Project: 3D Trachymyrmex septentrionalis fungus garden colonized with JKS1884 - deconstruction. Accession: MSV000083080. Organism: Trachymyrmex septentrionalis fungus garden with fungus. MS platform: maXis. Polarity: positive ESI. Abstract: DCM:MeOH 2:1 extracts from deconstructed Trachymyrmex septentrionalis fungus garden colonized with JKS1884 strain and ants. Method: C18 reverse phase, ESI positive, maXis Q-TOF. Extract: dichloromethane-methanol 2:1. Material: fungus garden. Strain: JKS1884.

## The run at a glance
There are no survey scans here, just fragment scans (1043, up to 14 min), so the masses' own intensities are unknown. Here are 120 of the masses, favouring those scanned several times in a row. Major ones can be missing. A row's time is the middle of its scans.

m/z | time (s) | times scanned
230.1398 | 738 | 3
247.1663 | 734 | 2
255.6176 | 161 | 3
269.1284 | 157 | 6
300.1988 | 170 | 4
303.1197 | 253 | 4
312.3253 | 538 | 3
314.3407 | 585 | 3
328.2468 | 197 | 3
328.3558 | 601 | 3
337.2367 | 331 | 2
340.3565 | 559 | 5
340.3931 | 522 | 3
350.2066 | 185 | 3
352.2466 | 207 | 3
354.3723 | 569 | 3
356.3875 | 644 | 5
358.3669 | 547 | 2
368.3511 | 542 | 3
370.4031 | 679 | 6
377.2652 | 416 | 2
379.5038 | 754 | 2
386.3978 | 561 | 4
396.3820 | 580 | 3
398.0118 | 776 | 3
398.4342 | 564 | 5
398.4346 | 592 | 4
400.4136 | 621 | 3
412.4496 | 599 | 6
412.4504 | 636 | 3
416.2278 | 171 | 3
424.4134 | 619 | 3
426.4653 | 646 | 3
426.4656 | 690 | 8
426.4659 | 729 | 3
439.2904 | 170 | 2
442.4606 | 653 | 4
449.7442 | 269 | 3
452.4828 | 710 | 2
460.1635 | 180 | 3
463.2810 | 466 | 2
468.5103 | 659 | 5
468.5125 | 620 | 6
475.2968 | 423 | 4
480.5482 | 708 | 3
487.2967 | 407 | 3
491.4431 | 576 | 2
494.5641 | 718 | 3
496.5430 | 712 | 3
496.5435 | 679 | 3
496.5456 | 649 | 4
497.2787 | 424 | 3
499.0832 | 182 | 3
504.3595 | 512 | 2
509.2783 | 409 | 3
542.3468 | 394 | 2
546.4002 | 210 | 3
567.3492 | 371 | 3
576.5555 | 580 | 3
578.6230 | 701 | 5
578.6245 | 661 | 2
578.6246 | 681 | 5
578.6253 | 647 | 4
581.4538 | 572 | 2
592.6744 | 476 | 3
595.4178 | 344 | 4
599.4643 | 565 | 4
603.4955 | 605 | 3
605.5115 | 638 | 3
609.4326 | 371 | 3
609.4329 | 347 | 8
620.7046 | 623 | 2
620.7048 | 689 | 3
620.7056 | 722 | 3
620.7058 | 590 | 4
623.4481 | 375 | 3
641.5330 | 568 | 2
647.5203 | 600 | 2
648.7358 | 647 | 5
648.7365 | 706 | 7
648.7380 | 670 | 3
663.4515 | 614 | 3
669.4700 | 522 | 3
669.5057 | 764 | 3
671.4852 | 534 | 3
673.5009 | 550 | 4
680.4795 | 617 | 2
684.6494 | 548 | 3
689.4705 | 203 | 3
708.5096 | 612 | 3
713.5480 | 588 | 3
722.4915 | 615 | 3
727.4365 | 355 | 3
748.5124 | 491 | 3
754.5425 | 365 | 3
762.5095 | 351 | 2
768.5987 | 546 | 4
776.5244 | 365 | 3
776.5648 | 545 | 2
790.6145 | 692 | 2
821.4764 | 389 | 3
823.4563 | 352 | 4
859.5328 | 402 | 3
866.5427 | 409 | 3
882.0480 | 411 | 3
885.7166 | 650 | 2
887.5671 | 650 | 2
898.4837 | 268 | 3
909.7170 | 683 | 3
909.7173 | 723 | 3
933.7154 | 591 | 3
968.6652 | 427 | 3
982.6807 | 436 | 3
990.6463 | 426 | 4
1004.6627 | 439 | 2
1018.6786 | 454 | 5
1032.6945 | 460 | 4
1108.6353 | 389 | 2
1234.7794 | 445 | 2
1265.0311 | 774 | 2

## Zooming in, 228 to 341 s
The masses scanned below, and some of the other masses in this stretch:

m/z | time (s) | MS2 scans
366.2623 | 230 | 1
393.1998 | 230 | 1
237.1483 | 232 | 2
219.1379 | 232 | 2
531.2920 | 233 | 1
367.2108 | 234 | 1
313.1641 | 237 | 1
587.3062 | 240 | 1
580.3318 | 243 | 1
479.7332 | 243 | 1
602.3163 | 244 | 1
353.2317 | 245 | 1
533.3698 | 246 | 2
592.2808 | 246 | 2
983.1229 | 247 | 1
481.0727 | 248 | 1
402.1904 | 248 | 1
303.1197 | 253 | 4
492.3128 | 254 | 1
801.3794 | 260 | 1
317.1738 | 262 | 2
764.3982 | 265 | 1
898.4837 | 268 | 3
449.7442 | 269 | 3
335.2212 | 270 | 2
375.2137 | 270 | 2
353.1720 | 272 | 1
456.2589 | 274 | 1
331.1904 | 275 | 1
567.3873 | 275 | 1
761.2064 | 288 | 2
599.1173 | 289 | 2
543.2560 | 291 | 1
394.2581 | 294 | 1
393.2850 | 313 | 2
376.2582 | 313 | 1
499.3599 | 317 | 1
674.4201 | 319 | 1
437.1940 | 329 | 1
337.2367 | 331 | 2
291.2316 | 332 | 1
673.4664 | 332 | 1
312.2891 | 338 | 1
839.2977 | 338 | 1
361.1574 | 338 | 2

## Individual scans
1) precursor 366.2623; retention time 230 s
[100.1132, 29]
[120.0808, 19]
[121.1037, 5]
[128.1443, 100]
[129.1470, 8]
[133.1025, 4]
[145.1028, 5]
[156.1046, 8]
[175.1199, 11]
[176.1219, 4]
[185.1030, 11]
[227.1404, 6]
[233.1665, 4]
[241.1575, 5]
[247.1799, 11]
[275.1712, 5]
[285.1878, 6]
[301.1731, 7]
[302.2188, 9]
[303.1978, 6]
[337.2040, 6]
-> Ion formula probably C21H36NO4+. A better scan would help confirm this.
Peak assignments:
- 303.1978: C19H27O3+
- 128.1443: C8H18N+
- 120.0808: C8H10N+
- 100.1132: C6H14N+

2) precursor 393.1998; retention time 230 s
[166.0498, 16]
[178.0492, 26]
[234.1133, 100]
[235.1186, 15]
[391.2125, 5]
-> Ion formula probably C20H29N2O6+.
Peak assignments:
- 234.1133: C13H16NO3+
- 178.0492: C9H8NO3+
- 166.0498: C8H8NO3+

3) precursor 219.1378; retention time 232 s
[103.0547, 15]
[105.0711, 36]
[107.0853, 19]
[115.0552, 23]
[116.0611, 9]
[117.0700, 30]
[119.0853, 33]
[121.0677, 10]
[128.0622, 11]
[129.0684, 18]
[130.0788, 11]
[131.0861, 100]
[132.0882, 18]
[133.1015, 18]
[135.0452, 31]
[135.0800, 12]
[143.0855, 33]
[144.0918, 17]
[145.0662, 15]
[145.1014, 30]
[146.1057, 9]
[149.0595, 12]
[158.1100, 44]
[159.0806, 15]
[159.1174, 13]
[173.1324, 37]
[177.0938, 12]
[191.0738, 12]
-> C14H19O2+; most likely C14H18O2 as [M+H]+. No structure assigned.
Peak assignments:
- 173.1324: C13H17+
- 159.1174: C12H15+
- 159.0806: C11H11O+
- 158.1100: C12H14+•
- 149.0595: C9H9O2+
- 145.1014: C11H13+
- 143.0855: C11H11+
- 135.0800: C9H11O+
- 135.0452: C8H7O2+
- 133.1015: C10H13+
- 131.0861: C10H11+
- 130.0788: C10H10+•
- 128.0622: C10H8+•
- 119.0853: C9H11+
- 117.0700: C9H9+
- 115.0552: C9H7+
- 107.0853: C8H11+
- 103.0547: C8H7+

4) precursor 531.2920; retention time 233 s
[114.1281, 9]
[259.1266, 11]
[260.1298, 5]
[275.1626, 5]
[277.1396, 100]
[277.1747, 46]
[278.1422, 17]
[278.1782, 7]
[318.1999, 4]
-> The ion is C28H44NaO8+. A better scan would help confirm this.

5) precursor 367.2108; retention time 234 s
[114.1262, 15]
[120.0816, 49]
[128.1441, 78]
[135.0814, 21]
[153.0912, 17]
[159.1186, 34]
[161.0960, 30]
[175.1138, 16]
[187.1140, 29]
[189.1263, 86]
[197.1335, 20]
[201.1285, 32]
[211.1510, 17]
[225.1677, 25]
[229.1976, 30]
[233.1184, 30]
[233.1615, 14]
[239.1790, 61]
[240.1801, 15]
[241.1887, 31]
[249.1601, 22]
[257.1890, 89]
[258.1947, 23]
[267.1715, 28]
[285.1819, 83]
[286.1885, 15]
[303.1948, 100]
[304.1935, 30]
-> Precursor loses CH2O2 + H2O to 303.1948. By mass alone: 135.0814 C9H11O+, 128.1441 C8H18N+, 120.0816 C8H10N+. Often a marker: 120.0816 (phenylalanine immonium); isomers are possible.

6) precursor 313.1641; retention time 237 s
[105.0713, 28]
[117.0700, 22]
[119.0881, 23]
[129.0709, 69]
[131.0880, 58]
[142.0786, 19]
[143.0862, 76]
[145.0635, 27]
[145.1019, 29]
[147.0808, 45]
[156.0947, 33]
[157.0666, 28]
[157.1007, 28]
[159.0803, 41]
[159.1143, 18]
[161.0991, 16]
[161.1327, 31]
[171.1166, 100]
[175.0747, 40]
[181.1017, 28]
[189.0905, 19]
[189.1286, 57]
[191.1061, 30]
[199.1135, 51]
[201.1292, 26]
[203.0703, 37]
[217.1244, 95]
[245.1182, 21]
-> C16H25O6+; most likely C16H24O6 as [M+H]+. No structure assigned.
Peak assignments:
- 245.1182: C15H17O3+
- 191.1061: C12H15O2+
- 189.1286: C13H17O+
- 181.1017: C14H13+
- 171.1166: C13H15+
- 161.1327: C12H17+
- 159.0803: C11H11O+
- 157.1007: C12H13+
- 147.0808: C10H11O+
- 145.1019: C11H13+
- 143.0862: C11H11+
- 142.0786: C11H10+•
- 129.0709: C10H9+
- 117.0700: C9H9+
Chance of each structure for C16H24O6 [M+H]+:
- 0.10 Trichoderonic acid A, COCC1(O)CCC(C(C)C)C2C=C(C(=O)O)COC(=O)C21
- 0.90 something else

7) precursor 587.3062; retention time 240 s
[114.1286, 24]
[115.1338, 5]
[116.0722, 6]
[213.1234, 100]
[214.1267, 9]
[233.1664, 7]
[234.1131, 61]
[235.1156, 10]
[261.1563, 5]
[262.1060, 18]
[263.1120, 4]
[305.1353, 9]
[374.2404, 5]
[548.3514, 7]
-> C30H43N4O8+; most likely C30H42N4O8 as [M+H]+. No structure assigned. Another ion of the same compound would help confirm this.
Peak assignments:
- 305.1353: C12H21N2O7+
- 261.1563: C10H21N4O4+
- 234.1131: C13H16NO3+
- 233.1664: C14H21N2O+
- 213.1234: C10H17N2O3+
- 114.1286: C7H16N+

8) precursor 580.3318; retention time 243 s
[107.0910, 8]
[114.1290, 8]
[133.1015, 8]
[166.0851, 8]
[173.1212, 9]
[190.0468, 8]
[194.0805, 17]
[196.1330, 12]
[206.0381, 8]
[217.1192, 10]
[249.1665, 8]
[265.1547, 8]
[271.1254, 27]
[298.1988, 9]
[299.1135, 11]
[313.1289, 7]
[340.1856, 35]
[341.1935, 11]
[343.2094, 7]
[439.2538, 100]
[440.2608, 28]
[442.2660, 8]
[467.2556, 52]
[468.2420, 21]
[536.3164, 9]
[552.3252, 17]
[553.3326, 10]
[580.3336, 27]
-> [M+H]+ of C28H45N5O8; probably Destruxin E2, CC(C)C1NC(=O)C2CCCN2C(=O)C(CC2CO2)OC(=O)CCNC(=O)C(C)N(C)C(=O)C(C(C)C)N(C)C1=O or a near isomer.
Peak assignments:
- 580.3336: C28H46N5O8+ precursor
- 467.2556: C27H35N2O5+
- 439.2538: C21H35N4O6+
- 343.2094: C13H31N2O8+
- 341.1935: C13H29N2O8+
- 340.1856: C16H26N3O5+
- 298.1988: C11H28N3O6+
- 271.1254: C7H19N4O7+
- 265.1547: C14H21N2O3+
- 217.1192: C9H17N2O4+
- 196.1330: C11H18NO2+
- 190.0468: C5H8N3O5+
- 133.1015: C10H13+
Chance of each structure for C28H45N5O8 [M+H]+:
- 0.41 Destruxin E2, CC(C)C1NC(=O)C2CCCN2C(=O)C(CC2CO2)OC(=O)CCNC(=O)C(C)N(C)C(=O)C(C(C)C)N(C)C1=O
- 0.18 CCC(C)C1NC(=O)C2CCCN2C(=O)C(CC2CO2)OC(=O)CCNC(=O)C(C)N(C)C(=O)C(C(C)C)NC1=O
- 0.06 CCC(C)C1NC(=O)C2CCCN2C(=O)C(CC2CO2)OC(=O)CCNC(=O)C(C)NC(=O)C(C(C)C)N(C)C1=O
- 0.03 CCC(C)C1NC(=O)C2CCCN2C(=O)C(CC2CO2)OC(=O)CNC(=O)C(C)N(C)C(=O)C(C(C)C)N(C)C1=O
- 0.03 CC(C)C1NC(=O)C2CCCN2C(=O)C(CC=CO)OC(=O)CCNC(=O)C(C)N(C)C(=O)C(C(C)C)N(C)C1=O (in silico)
- 0.29 something else

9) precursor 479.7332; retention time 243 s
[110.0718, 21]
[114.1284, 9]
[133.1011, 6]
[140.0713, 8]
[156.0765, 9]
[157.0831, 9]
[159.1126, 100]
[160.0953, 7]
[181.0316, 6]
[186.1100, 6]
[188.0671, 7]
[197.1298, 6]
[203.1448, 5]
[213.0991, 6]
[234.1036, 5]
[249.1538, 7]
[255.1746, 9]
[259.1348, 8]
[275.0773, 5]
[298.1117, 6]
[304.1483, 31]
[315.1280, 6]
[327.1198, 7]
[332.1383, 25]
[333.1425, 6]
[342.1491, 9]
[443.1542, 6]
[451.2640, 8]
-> By mass alone: 156.0765 C6H10N3O2+, 140.0713 C7H10NO2+, 133.1011 C10H13+, 114.1284 C7H16N+.

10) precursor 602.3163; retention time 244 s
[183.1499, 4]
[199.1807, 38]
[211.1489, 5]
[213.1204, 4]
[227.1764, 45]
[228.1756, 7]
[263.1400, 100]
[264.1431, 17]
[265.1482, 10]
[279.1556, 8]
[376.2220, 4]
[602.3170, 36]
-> Tentatively Destruxin E2, CC(C)C1NC(=O)C2CCCN2C(=O)C(CC2CO2)OC(=O)CCNC(=O)C(C)N(C)C(=O)C(C(C)C)N(C)C1=O or a related isomer (C28H45N5O8, [M+Na]+). Class: Peptidomimetics. Another ion of the same compound would help confirm this.
Peak assignments:
- 602.3170: C28H45N5NaO8+ precursor
- 228.1756: C16H22N+
- 211.1489: C16H19+
- 199.1807: C11H23N2O+
- 183.1499: C10H19N2O+

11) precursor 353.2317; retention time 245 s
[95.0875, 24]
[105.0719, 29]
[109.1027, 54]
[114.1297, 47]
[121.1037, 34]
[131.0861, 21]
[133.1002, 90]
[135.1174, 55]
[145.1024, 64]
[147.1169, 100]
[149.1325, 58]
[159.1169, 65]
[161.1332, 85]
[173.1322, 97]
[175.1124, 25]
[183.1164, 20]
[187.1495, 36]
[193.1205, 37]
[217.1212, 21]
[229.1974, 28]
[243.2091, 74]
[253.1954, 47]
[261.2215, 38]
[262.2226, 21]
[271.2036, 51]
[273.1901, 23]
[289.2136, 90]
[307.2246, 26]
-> The ion is C20H33O5+. A better scan would help confirm this.

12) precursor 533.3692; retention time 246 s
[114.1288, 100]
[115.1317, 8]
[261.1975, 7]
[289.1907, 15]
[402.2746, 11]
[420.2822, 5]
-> Ion formula probably C29H49N4O5+.
Peak assignments:
- 402.2746: C23H36N3O3+
- 289.1907: C17H25N2O2+
- 261.1975: C16H25N2O+
- 114.1288: C7H16N+

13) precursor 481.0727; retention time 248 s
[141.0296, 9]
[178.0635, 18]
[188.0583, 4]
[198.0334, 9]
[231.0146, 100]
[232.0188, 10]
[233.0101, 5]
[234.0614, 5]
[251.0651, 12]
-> Ion formula probably C20H21N2O8S2+.
Peak assignments:
- 251.0651: C15H11N2S+
- 233.0101: C12H9OS2+
- 178.0635: C10H10O3+•
- 141.0296: C5H5N2O3+

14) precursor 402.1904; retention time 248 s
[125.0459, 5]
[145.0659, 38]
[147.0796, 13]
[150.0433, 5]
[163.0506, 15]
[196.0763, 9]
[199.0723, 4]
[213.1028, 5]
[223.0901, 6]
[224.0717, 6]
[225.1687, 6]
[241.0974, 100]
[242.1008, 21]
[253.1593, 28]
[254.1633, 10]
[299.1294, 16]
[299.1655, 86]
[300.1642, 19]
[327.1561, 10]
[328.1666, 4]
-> Ion formula probably C22H28NO6+. A better scan would help confirm this.

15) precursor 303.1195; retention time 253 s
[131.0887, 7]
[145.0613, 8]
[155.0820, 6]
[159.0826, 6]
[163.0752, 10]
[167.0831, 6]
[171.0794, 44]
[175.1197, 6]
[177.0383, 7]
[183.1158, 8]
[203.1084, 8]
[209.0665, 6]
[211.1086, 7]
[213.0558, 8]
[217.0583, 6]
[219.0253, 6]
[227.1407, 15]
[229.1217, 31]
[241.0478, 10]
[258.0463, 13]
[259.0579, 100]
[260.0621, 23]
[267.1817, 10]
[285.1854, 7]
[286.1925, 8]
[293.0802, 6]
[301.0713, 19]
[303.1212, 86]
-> The ion is C15H20NaO5+.
Peak assignments:
- 303.1212: C15H20NaO5+ precursor
- 259.0579: C12H12NaO5+
- 229.1217: C15H17O2+
- 211.1086: C13H16NaO+
- 163.0752: C10H11O2+

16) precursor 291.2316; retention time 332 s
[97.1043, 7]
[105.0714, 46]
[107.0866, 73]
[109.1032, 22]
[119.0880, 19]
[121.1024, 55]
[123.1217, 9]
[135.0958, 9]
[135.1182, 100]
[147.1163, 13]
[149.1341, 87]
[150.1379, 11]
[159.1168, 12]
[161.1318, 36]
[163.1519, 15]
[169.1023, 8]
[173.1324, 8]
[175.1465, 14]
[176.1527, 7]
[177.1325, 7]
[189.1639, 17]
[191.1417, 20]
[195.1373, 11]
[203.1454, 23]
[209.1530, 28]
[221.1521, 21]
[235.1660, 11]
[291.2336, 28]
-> The ion is C19H31O2+.

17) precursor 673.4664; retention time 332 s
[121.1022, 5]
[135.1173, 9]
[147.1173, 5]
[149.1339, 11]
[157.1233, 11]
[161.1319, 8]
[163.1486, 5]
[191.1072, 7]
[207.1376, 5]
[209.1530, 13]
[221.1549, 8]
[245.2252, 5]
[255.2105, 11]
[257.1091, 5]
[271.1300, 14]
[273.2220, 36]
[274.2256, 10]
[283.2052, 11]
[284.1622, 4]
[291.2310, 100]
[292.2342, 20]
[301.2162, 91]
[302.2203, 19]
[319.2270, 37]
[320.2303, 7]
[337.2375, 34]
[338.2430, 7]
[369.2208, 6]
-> The ion is C40H65O8+.
Peak assignments:
- 369.2208: C27H29O+
- 337.2375: C20H33O4+
- 319.2270: C20H31O3+
- 301.2162: C20H29O2+
- 291.2310: C19H31O2+
- 283.2052: C20H27O+
- 273.2220: C19H29O+
- 255.2105: C19H27+
- 221.1549: C14H21O2+
- 209.1530: C13H21O2+
- 207.1376: C13H19O2+
- 191.1072: C12H15O2+
- 163.1486: C12H19+
- 161.1319: C12H17+
- 157.1233: C9H17O2+
- 147.1173: C11H15+
- 135.1173: C10H15+
- 121.1022: C9H13+

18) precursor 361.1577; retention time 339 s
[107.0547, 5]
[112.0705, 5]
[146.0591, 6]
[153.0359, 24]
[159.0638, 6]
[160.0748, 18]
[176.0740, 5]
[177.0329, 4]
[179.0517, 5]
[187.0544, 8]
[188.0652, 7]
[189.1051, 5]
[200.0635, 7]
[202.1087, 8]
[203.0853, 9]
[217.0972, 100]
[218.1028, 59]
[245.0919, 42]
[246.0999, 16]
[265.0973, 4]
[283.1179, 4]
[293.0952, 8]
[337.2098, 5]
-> [M+H]+ of C19H24N2O3S, probably Fusaperazine E, CSC1C(=O)N(C)C(=Cc2ccc(OCC=C(C)C)cc2)C(=O)N1C. Class: Carboxylic acids and derivatives.
Peak assignments:
- 293.0952: C14H17N2O3S+ (piece *Oc1ccc(C=C2C(=O)N(C)C(SC)C(=O)N2C)cc1)
- 265.0973: C16H13N2O2+
- 246.0999: C13H14N2O3+•
- 245.0919: C13H13N2O3+
- 217.0972: C12H13N2O2+
- 189.1051: C8H17N2OS+
- 176.0740: C7H14NO2S+
Chance of each structure for C19H24N2O3S [M+H]+:
- 0.80 Fusaperazine E, CSC1C(=O)N(C)C(=Cc2ccc(OCC=C(C)C)cc2)C(=O)N1C
- 0.20 something else

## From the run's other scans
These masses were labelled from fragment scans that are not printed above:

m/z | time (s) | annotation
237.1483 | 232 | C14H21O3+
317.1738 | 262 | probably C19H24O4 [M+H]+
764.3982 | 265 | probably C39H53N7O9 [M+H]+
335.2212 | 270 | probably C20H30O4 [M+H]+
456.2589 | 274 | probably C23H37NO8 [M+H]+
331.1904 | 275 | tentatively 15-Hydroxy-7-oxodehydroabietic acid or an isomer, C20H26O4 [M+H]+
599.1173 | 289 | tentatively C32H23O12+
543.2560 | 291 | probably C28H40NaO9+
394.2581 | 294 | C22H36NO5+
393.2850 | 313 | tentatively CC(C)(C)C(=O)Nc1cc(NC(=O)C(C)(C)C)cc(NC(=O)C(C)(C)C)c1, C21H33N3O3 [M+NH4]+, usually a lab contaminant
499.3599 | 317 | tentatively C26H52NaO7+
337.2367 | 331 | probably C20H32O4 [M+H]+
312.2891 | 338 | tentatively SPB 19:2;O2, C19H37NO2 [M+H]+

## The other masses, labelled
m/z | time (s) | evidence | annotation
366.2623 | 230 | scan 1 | tentatively C21H36NO4+
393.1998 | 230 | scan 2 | tentatively C20H29N2O6+
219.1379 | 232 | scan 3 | probably C14H18O2 [M+H]+
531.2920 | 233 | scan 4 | probably C28H44NaO8+
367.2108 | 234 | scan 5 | unassigned
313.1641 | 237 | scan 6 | probably C16H24O6 [M+H]+
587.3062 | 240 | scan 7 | probably C30H42N4O8 [M+H]+
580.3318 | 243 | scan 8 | likely Destruxin E2 or an isomer, C28H45N5O8 [M+H]+
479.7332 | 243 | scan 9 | unassigned
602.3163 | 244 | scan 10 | tentatively Destruxin E2 or an isomer, C28H45N5O8 [M+Na]+
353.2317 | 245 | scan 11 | probably C20H33O5+
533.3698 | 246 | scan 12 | tentatively C29H49N4O5+
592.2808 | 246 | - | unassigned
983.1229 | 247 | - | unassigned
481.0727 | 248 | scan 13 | tentatively C20H21N2O8S2+
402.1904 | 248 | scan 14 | tentatively C22H28NO6+
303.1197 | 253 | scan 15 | C15H20NaO5+
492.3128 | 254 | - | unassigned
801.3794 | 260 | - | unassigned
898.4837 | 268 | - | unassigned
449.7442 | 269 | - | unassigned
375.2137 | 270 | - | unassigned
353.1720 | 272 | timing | probably [M+Na]+ of the molecule that gives 331.1904 (tentatively 15-Hydroxy-7-oxodehydroabietic acid or an isomer)
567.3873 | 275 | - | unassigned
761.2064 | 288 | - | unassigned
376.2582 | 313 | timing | probably [M+H]+ of the molecule that gives 393.2850 (C21H33N3O3), usually a lab contaminant
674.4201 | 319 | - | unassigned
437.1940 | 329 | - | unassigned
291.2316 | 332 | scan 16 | probably C19H31O2+
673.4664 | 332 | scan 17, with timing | probably [2M+H]+ of the molecule that gives 337.2367 (C20H32O4)
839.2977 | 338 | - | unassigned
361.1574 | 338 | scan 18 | likely Fusaperazine E, C19H24N2O3S [M+H]+

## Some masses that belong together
- At 275 s, 2 masses probably come from one molecule, tentatively 15-Hydroxy-7-oxodehydroabietic acid or an isomer (C20H26O4): 331.1904 [M+H]+ and 353.1720 [M+Na]+.
- At 313 s, 2 masses probably come from one molecule, tentatively CC(C)(C)C(=O)Nc1cc(NC(=O)C(C)(C)C)cc(NC(=O)C(C)(C)C)c1 (C21H33N3O3), usually a lab contaminant: 393.2850 [M+NH4]+ and 376.2582 [M+H]+.
- At 331 s, 2 masses probably come from one molecule, C20H32O4: 337.2367 [M+H]+ and 673.4664 [2M+H]+.